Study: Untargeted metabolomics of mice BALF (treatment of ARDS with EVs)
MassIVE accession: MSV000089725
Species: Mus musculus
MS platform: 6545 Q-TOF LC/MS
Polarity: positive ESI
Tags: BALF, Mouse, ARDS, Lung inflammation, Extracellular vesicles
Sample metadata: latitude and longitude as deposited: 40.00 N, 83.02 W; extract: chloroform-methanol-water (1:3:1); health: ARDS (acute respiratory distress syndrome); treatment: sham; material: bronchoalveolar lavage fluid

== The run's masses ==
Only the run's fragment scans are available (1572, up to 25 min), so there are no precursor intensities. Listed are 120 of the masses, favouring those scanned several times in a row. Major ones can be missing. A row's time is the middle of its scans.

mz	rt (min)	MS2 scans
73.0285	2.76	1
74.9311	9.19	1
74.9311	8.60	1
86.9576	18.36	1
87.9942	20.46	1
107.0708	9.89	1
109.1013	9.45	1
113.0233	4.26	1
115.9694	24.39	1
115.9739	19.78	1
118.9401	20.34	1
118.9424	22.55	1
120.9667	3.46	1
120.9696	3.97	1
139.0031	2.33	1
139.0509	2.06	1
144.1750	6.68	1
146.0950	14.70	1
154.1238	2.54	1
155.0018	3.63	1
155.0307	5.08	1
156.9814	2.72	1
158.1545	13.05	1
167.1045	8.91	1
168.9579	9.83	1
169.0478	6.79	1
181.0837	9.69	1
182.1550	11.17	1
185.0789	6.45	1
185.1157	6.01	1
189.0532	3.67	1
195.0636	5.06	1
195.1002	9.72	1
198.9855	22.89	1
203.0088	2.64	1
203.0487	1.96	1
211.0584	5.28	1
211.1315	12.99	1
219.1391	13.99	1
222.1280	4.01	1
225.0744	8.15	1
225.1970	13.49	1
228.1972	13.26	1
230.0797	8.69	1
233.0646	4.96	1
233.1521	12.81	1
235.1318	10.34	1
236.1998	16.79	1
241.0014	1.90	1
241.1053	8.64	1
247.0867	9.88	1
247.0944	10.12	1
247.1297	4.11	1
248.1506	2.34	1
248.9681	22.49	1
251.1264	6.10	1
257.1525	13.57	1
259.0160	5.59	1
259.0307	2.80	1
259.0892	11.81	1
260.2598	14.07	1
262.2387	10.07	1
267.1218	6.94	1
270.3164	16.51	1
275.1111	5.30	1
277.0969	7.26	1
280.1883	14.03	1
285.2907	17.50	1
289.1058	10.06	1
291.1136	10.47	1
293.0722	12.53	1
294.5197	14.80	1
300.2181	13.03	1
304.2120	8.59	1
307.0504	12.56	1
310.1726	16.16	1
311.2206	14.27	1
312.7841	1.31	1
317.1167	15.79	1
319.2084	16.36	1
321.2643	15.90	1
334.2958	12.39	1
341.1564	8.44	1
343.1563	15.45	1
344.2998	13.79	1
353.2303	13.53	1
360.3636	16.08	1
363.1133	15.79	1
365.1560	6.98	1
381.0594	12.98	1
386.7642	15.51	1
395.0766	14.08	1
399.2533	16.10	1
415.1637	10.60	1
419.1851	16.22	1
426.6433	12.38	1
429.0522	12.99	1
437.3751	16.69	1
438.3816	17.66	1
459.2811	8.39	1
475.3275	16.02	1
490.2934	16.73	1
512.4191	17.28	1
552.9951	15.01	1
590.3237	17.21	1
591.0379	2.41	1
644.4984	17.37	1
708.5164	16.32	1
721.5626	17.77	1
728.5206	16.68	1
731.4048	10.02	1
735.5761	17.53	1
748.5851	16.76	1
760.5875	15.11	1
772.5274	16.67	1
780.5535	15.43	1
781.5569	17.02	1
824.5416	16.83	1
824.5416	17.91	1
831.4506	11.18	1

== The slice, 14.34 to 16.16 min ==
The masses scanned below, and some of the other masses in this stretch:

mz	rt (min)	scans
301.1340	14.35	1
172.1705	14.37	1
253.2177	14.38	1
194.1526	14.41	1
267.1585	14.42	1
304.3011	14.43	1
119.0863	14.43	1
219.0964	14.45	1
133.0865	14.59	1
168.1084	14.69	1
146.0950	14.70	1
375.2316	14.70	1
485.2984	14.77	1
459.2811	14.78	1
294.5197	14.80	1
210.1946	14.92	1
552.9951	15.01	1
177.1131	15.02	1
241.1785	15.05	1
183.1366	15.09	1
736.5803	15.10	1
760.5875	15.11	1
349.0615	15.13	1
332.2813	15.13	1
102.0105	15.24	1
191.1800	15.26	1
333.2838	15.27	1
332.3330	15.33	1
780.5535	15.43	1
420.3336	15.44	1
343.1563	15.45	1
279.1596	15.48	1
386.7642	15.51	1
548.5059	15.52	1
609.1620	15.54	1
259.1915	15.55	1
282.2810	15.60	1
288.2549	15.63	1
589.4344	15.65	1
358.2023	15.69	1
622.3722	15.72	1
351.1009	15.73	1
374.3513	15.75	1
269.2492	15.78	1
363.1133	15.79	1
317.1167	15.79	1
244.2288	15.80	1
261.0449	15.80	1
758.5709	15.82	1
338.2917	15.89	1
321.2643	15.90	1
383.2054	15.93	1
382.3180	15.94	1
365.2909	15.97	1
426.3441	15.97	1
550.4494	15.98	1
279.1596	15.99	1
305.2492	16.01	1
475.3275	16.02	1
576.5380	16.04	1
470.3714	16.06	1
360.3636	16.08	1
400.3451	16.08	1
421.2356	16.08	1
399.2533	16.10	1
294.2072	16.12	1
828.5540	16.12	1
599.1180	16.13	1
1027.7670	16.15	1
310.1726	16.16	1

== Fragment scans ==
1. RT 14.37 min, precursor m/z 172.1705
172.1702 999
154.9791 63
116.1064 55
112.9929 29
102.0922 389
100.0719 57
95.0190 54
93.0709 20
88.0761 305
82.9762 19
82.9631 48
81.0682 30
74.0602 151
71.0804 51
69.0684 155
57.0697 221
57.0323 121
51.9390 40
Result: Ion C10H22NO+, likely [M+H]+ of C10H21NO; structure open. This scan alone may not settle the call.
Candidates for C10H21NO [M+H]+, with the chance of each:
- Decanamide, CCCCCCCCCC(N)=O: 0.38
- other: 0.62
Peak assignments:
- 172.1702 C10H22NO+ (precursor)
- 116.1064 C6H14NO+ (C4H8 lost)
- 102.0922 C5H12NO+ (C5H10 lost)
- 93.0709 C7H9+
- 88.0761 C4H10NO+ (C6H12 lost)
- 74.0602 C3H8NO+ (C7H14 lost)
- 57.0697 C4H9+

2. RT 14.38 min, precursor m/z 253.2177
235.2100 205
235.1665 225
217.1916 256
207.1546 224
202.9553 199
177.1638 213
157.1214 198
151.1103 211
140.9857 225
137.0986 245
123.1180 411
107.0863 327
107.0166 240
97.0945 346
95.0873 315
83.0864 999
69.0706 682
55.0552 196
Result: The ion is C16H29O2+.

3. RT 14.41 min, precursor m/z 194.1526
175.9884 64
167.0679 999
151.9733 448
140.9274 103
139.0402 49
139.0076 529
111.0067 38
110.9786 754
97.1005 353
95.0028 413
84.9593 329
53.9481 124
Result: Comes out with scan 1, and together they fit one molecule, C10H21NO, as [M+H]+ there and [M+Na]+ here. The ion is then C10H21NNaO+.

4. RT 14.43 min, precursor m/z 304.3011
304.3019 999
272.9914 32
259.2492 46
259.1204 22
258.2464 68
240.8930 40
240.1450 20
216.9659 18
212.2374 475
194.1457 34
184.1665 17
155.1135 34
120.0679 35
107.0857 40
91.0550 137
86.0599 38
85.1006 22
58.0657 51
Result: The ion is C21H38N+. Likely class: Benzene and substituted derivatives.
Peak assignments:
- 304.3019 C21H38N+ (precursor)
- 212.2374 C14H30N+ (C7H8 lost)
- 107.0857 C8H11+
- 91.0550 C7H7+
- 85.1006 C6H13+
- 58.0657 C3H8N+

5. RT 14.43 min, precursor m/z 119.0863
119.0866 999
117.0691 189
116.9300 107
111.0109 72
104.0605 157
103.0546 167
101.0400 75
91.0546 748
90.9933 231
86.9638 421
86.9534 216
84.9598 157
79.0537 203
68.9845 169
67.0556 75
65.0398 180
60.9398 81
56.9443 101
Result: The ion is C9H11+.

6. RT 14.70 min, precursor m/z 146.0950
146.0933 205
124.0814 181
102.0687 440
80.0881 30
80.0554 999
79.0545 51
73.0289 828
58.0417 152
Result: No annotation.

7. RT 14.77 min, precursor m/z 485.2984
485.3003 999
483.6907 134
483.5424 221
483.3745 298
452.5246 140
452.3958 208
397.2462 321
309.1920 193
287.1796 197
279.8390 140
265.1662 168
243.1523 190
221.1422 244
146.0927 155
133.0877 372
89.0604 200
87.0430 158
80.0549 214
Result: Best ion formula, uncertain: C22H45O11+.

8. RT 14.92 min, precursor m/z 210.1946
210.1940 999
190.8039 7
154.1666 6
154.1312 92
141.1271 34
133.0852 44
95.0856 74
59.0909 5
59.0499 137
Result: Neutral losses: C4H8 to 154.1312.

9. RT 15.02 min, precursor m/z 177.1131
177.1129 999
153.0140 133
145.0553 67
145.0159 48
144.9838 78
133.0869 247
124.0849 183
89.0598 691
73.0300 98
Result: The ion is C8H17O4+.
Peak assignments:
- 177.1129 C8H17O4+ (precursor)
- 133.0869 C6H13O3+ (C2H4O lost)
- 89.0598 C4H9O2+ (C4H8O2 lost)

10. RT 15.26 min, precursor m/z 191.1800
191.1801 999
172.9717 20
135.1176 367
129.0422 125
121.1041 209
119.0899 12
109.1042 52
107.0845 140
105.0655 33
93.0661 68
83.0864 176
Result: The ion is C14H23+. This scan alone may not settle the call.

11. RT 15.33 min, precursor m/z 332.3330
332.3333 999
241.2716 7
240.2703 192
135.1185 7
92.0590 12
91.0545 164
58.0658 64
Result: Benzyl-dimethyl-tetradecylammonium, CCCCCCCCCCCCCC[N+](C)(C)Cc1ccccc1 or a close isomer (C23H42N, [M]+).
Peak assignments:
- 332.3333 C23H42N+ (precursor)
- 240.2703 C16H34N+ (C7H8 lost)
- 91.0545 C7H7+
- 58.0658 C3H8N+

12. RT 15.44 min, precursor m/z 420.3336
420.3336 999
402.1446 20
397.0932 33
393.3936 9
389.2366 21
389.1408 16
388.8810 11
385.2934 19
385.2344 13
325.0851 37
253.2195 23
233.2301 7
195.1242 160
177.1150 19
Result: Tentatively Span 40, CCCCCCCCCCCCCCCC(=O)OCC(O)C1OCC(O)C1O or a related isomer (C22H42O6, [M+NH4]+).
Candidates for C22H42O6 [M+NH4]+, with the chance of each:
- Span 40, CCCCCCCCCCCCCCCC(=O)OCC(O)C1OCC(O)C1O: 0.39
- other: 0.61
Peak assignments:
- 420.3336 C22H46NO6+ (precursor)
- 385.2934 C22H41O5+ (H2O + NH3 lost)
- 195.1242 C8H19O5+

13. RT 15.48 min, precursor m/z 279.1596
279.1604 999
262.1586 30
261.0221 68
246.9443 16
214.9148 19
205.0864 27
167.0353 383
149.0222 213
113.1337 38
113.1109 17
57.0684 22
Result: Tentatively Dibutyl phthalate, CCCCOC(=O)c1ccccc1C(=O)OCCCC or a related isomer (C16H22O4, [M+H]+). This scan alone may not settle the call.
Peak assignments:
- 279.1604 C16H23O4+ (precursor)
- 205.0864 C12H13O3+ (C4H10O lost)
- 167.0353 C8H7O4+
- 113.1337 C8H17+

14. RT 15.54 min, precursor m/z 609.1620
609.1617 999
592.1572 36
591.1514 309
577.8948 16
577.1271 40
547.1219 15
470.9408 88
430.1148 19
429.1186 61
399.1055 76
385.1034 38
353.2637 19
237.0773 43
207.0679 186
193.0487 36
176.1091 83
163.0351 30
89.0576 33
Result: The ion is C31H29O13+. This scan alone may not settle the call.

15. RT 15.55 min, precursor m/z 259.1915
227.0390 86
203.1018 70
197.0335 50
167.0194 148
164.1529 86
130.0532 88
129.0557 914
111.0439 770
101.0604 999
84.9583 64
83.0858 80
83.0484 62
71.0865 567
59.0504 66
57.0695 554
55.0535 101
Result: Ion C14H27O4+, likely [M+H]+ of C14H26O4; structure open.
Candidates for C14H26O4 [M+H]+, with the chance of each:
- Mono(2-ethylhexyl) adipate, CCCCC(CC)COC(=O)CCCCC(=O)O: 0.20
- Diisobutyl adipate, CC(C)COC(=O)CCCCC(=O)OCC(C)C: 0.07
- other: 0.73
Peak assignments:
- 129.0557 C6H9O3+
- 111.0439 C6H7O2+
- 101.0604 C5H9O2+
- 83.0858 C6H11+
- 83.0484 C5H7O+
- 71.0865 C5H11+
- 59.0504 C3H7O+
- 57.0695 C4H9+
- 55.0535 C4H7+

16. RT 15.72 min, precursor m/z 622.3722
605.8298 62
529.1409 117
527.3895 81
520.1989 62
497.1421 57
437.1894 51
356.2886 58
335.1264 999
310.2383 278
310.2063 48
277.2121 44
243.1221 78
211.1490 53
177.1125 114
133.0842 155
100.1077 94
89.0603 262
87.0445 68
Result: No annotation.

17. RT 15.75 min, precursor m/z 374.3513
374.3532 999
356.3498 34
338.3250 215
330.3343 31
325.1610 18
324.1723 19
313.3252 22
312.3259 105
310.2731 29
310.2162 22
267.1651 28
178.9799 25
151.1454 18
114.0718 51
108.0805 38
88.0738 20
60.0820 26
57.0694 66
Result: Unassigned.

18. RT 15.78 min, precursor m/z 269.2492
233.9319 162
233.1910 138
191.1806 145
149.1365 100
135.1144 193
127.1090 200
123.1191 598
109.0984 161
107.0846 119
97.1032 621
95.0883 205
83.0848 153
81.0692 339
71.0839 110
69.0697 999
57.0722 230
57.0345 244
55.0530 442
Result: Ion C17H33O2+, likely [M+H]+ of C17H32O2; structure open. Some main peaks are unassigned, so the spectrum may be mixed.

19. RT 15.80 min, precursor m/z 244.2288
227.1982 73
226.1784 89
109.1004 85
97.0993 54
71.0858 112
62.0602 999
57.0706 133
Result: [M+H]+ of N-lauroylethanolamine (C14H29NO2); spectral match. CCCCCCCCCCCC(=O)NCCO In shorthand, NAE 12:0. The spectrum does not place double bonds or branches.
Peak assignments:
- 71.0858 C5H11+
- 62.0602 C2H8NO+
- 57.0706 C4H9+

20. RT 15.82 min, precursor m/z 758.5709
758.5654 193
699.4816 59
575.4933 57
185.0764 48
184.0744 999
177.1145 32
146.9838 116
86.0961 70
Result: Likely the lipid PC 34:2 (C42H80NO8P, [M+H]+). This scan alone may not settle the call.
Peak assignments:
- 758.5654 C42H81NO8P+ (precursor)
- 184.0744 C5H15NO4P+
- 146.9838 C4H4O4P+
- 86.0961 C5H12N+

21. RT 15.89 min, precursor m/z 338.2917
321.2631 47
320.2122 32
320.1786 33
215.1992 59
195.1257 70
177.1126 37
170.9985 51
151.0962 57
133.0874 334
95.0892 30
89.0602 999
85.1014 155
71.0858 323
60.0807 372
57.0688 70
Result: The ion is C17H40NO5+.
Peak assignments:
- 321.2631 C17H37O5+ (NH3 lost)
- 151.0962 C6H15O4+
- 85.1014 C6H13+
- 71.0858 C5H11+

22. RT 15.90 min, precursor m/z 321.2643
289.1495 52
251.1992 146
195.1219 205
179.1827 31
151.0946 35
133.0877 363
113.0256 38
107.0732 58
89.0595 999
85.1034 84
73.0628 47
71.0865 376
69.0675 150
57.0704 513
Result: The ion is C17H37O5+. This ion alone may not settle the call.
Peak assignments:
- 195.1219 C8H19O5+
- 71.0865 C5H11+
- 57.0704 C4H9+

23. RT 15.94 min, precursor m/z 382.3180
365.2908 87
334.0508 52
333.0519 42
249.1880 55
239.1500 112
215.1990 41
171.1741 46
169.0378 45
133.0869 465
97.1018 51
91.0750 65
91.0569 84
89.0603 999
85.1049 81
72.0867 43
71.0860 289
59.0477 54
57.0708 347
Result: Tentatively 3,6,9,12,15-Pentaoxatetracosan-1-ol, CCCCCCCCCOCCOCCOCCOCCOCCO or a related isomer (C19H40O6, [M+NH4]+).
Candidates for C19H40O6 [M+NH4]+, with the chance of each:
- 3,6,9,12,15-Pentaoxatetracosan-1-ol, CCCCCCCCCOCCOCCOCCOCCOCCO: 0.37
- CCC(C)CCCCCOCCOCCOCCOCCOCCO: 0.07
- CCCCCCC(C)COCCOCCOCCOCCOCCO: 0.07
- CCCC(C)CCCCOCCOCCOCCOCCOCCO: 0.05
- CCCCCC(C)CCOCCOCCOCCOCCOCCO: 0.05
- other: 0.39
Peak assignments:
- 365.2908 C19H41O6+ (NH3 lost)
- 239.1500 C10H23O6+
- 171.1741 C11H23O+
- 133.0869 C6H13O3+
- 97.1018 C7H13+
- 91.0750 C4H11O2+
- 89.0603 C4H9O2+
- 71.0860 C5H11+
- 57.0708 C4H9+

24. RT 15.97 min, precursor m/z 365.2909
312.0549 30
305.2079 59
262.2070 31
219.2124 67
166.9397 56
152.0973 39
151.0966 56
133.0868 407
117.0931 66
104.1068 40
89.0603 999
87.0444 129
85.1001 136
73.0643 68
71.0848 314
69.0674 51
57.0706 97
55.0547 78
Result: Elutes with scan 23, and together they fit one molecule, C19H40O6, as [M+NH4]+ there and [M+H]+ here. So this ion is probably C19H41O6+.
Peak assignments:
- 151.0966 C6H15O4+
- 133.0868 C6H13O3+
- 89.0603 C4H9O2+
- 87.0444 C4H7O2+
- 73.0643 C4H9O+
- 71.0848 C5H11+
- 57.0706 C4H9+
- 55.0547 C4H7+

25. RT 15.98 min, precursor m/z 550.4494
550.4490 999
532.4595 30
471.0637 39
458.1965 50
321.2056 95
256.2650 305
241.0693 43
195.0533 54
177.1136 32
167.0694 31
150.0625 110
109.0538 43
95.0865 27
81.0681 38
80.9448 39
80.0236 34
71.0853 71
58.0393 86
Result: No annotation.

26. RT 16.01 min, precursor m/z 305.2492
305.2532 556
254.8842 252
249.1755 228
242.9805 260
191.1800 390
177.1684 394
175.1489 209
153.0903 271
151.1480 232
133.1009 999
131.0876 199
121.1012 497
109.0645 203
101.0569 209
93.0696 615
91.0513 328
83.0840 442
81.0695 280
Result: Ranked ion formulas (unconfirmed): C20H33O2+ 0.63. If right, neutral C20H32O2, [M+H]+. If C20H33O2+: peaks explained: 191.1800 C14H23+, 175.1489 C13H19+, 151.1480 C11H19+, 133.1009 C10H13+, 121.1012 C9H13+, 109.0645 C7H9O+, 93.0696 C7H9+, 81.0695 C6H9+.

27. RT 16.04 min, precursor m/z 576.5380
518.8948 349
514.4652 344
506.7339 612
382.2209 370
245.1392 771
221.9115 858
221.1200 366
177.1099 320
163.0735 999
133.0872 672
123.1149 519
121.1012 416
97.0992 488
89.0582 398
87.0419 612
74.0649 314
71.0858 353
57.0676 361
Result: No confident match or formula.

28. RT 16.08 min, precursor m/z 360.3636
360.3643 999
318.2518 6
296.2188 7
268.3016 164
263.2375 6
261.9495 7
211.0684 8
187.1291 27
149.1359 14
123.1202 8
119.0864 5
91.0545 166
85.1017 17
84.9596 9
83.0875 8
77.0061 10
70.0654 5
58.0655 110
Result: Cetalkonium, CCCCCCCCCCCCCCCC[N+](C)(C)Cc1ccccc1 or a close isomer (C25H46N, [M]+).
Peak assignments:
- 360.3643 C25H46N+ (precursor)
- 268.3016 C18H38N+ (C7H8 lost)
- 91.0545 C7H7+
- 85.1017 C6H13+
- 58.0655 C3H8N+

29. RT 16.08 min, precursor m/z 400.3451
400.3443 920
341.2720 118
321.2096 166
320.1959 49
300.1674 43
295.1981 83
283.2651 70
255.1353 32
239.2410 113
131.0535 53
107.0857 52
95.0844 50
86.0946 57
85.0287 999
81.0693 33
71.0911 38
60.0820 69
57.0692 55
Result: CAR 16:0, C23H45NO4, [M+H]+; acylcarnitine by its class-specific fragments.
Peak assignments:
- 400.3443 C23H46NO4+ (precursor)
- 341.2720 C20H37O4+ (C3H9N lost)
- 283.2651 C18H35O2+
- 107.0857 C8H11+
- 85.0287 C4H5O2+
- 60.0820 C3H10N+
- 57.0692 C4H9+

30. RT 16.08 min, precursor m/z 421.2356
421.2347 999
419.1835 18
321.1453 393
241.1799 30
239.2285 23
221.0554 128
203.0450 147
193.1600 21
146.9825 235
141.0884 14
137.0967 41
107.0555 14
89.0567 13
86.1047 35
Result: Ion C18H39NaO7P+, likely [M+Na]+ of C18H39O7P; structure open.
Candidates for C18H39O7P [M+Na]+, with the chance of each:
- Tri(butoxyethyl)phosphate, CCCCOCCOP(=O)(OCCOCCCC)OCCOCCCC: 0.17
- other: 0.83
Peak assignments:
- 421.2347 C18H39NaO7P+ (precursor)
- 321.1453 C12H27NaO6P+
- 221.0554 C6H15NaO5P+
- 203.0450 C6H13NaO4P+
- 193.1600 C13H21O+
- 146.9825 C2H5NaO4P+
- 137.0967 C9H13O+

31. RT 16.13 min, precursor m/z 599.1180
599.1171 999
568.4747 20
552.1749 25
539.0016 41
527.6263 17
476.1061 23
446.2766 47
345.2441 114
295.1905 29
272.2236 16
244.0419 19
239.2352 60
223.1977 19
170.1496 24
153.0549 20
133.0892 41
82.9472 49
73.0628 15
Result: Best ion formula, uncertain: C30H24NaO12+. This scan alone may not settle the call.

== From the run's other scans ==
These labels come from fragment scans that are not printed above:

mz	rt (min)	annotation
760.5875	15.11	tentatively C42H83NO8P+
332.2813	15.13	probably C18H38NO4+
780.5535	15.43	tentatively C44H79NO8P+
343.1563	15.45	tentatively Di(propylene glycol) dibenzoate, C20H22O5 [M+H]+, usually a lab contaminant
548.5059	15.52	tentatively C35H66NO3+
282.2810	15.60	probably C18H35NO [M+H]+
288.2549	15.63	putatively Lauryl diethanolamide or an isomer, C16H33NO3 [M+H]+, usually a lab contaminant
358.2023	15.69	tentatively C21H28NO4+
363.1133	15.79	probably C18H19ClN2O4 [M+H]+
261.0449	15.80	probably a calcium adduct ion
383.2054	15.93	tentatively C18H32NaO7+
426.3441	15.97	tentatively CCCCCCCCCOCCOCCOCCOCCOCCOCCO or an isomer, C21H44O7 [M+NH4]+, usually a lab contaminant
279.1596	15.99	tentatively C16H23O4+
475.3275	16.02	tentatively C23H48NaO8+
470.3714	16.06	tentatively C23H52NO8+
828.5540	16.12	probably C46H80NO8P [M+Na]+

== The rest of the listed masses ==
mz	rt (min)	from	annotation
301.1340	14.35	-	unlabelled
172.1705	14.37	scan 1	probably C10H21NO [M+H]+
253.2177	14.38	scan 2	probably C16H29O2+
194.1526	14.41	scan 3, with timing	probably [M+Na]+ of the molecule that gives 172.1705 (C10H21NO)
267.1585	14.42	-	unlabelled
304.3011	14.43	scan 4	C21H38N+
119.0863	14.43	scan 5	probably C9H11+
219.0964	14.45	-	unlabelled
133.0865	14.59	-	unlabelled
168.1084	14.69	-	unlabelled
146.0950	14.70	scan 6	unlabelled
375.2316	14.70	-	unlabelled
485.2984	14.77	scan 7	tentatively C22H45O11+
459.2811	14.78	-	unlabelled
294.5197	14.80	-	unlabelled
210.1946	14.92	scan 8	unlabelled
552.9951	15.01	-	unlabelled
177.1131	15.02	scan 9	C8H17O4+
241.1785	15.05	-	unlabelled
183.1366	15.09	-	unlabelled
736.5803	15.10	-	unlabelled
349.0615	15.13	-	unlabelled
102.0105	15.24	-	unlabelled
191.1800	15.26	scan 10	probably C14H23+
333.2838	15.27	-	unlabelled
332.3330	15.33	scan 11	Benzyl-dimethyl-tetradecylammonium or an isomer, C23H42N [M]+, usually a lab contaminant
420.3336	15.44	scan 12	tentatively Span 40 or an isomer, C22H42O6 [M+NH4]+, usually a lab contaminant
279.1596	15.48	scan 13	tentatively Dibutyl phthalate or an isomer, C16H22O4 [M+H]+, usually a lab contaminant
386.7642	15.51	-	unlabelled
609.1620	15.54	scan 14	probably C31H29O13+
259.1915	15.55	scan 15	probably C14H26O4 [M+H]+
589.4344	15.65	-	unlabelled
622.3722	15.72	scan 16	unlabelled
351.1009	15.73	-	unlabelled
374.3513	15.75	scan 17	unlabelled
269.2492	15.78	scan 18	probably C17H32O2 [M+H]+ (the spectrum may be mixed)
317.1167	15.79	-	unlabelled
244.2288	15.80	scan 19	putatively N-lauroylethanolamine or an isomer, C14H29NO2 [M+H]+
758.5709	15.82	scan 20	likely PC 34:2, C42H80NO8P [M+H]+
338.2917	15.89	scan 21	C17H40NO5+
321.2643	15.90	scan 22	probably C17H37O5+
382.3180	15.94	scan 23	tentatively 3,6,9,12,15-Pentaoxatetracosan-1-ol or an isomer, C19H40O6 [M+NH4]+, usually a lab contaminant
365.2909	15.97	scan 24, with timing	probably [M+H]+ of the molecule that gives 382.3180 (tentatively 3,6,9,12,15-Pentaoxatetracosan-1-ol or an isomer), usually a lab contaminant
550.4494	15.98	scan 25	unlabelled
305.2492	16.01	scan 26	unlabelled
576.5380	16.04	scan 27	unlabelled
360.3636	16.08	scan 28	Cetalkonium or an isomer, C25H46N [M]+, usually a lab contaminant
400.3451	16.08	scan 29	CAR 16:0, C23H45NO4 [M+H]+
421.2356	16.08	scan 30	probably C18H39O7P [M+Na]+
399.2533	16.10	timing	probably [M+H]+ of the molecule that gives 421.2356 (C18H39O7P)
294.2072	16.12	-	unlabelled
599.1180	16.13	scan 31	tentatively C30H24NaO12+
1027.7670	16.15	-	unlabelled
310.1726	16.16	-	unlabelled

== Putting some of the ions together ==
- At 14.37 min, 2 masses probably come from one molecule, C10H21NO: 172.1705 [M+H]+ and 194.1526 [M+Na]+.
- At 15.94 min, 2 masses probably come from one molecule, tentatively 3,6,9,12,15-Pentaoxatetracosan-1-ol or an isomer (C19H40O6), usually a lab contaminant: 382.3180 [M+NH4]+ and 365.2909 [M+H]+.
- At 16.08 min, 2 masses probably come from one molecule, C18H39O7P: 421.2356 [M+Na]+ and 399.2533 [M+H]+.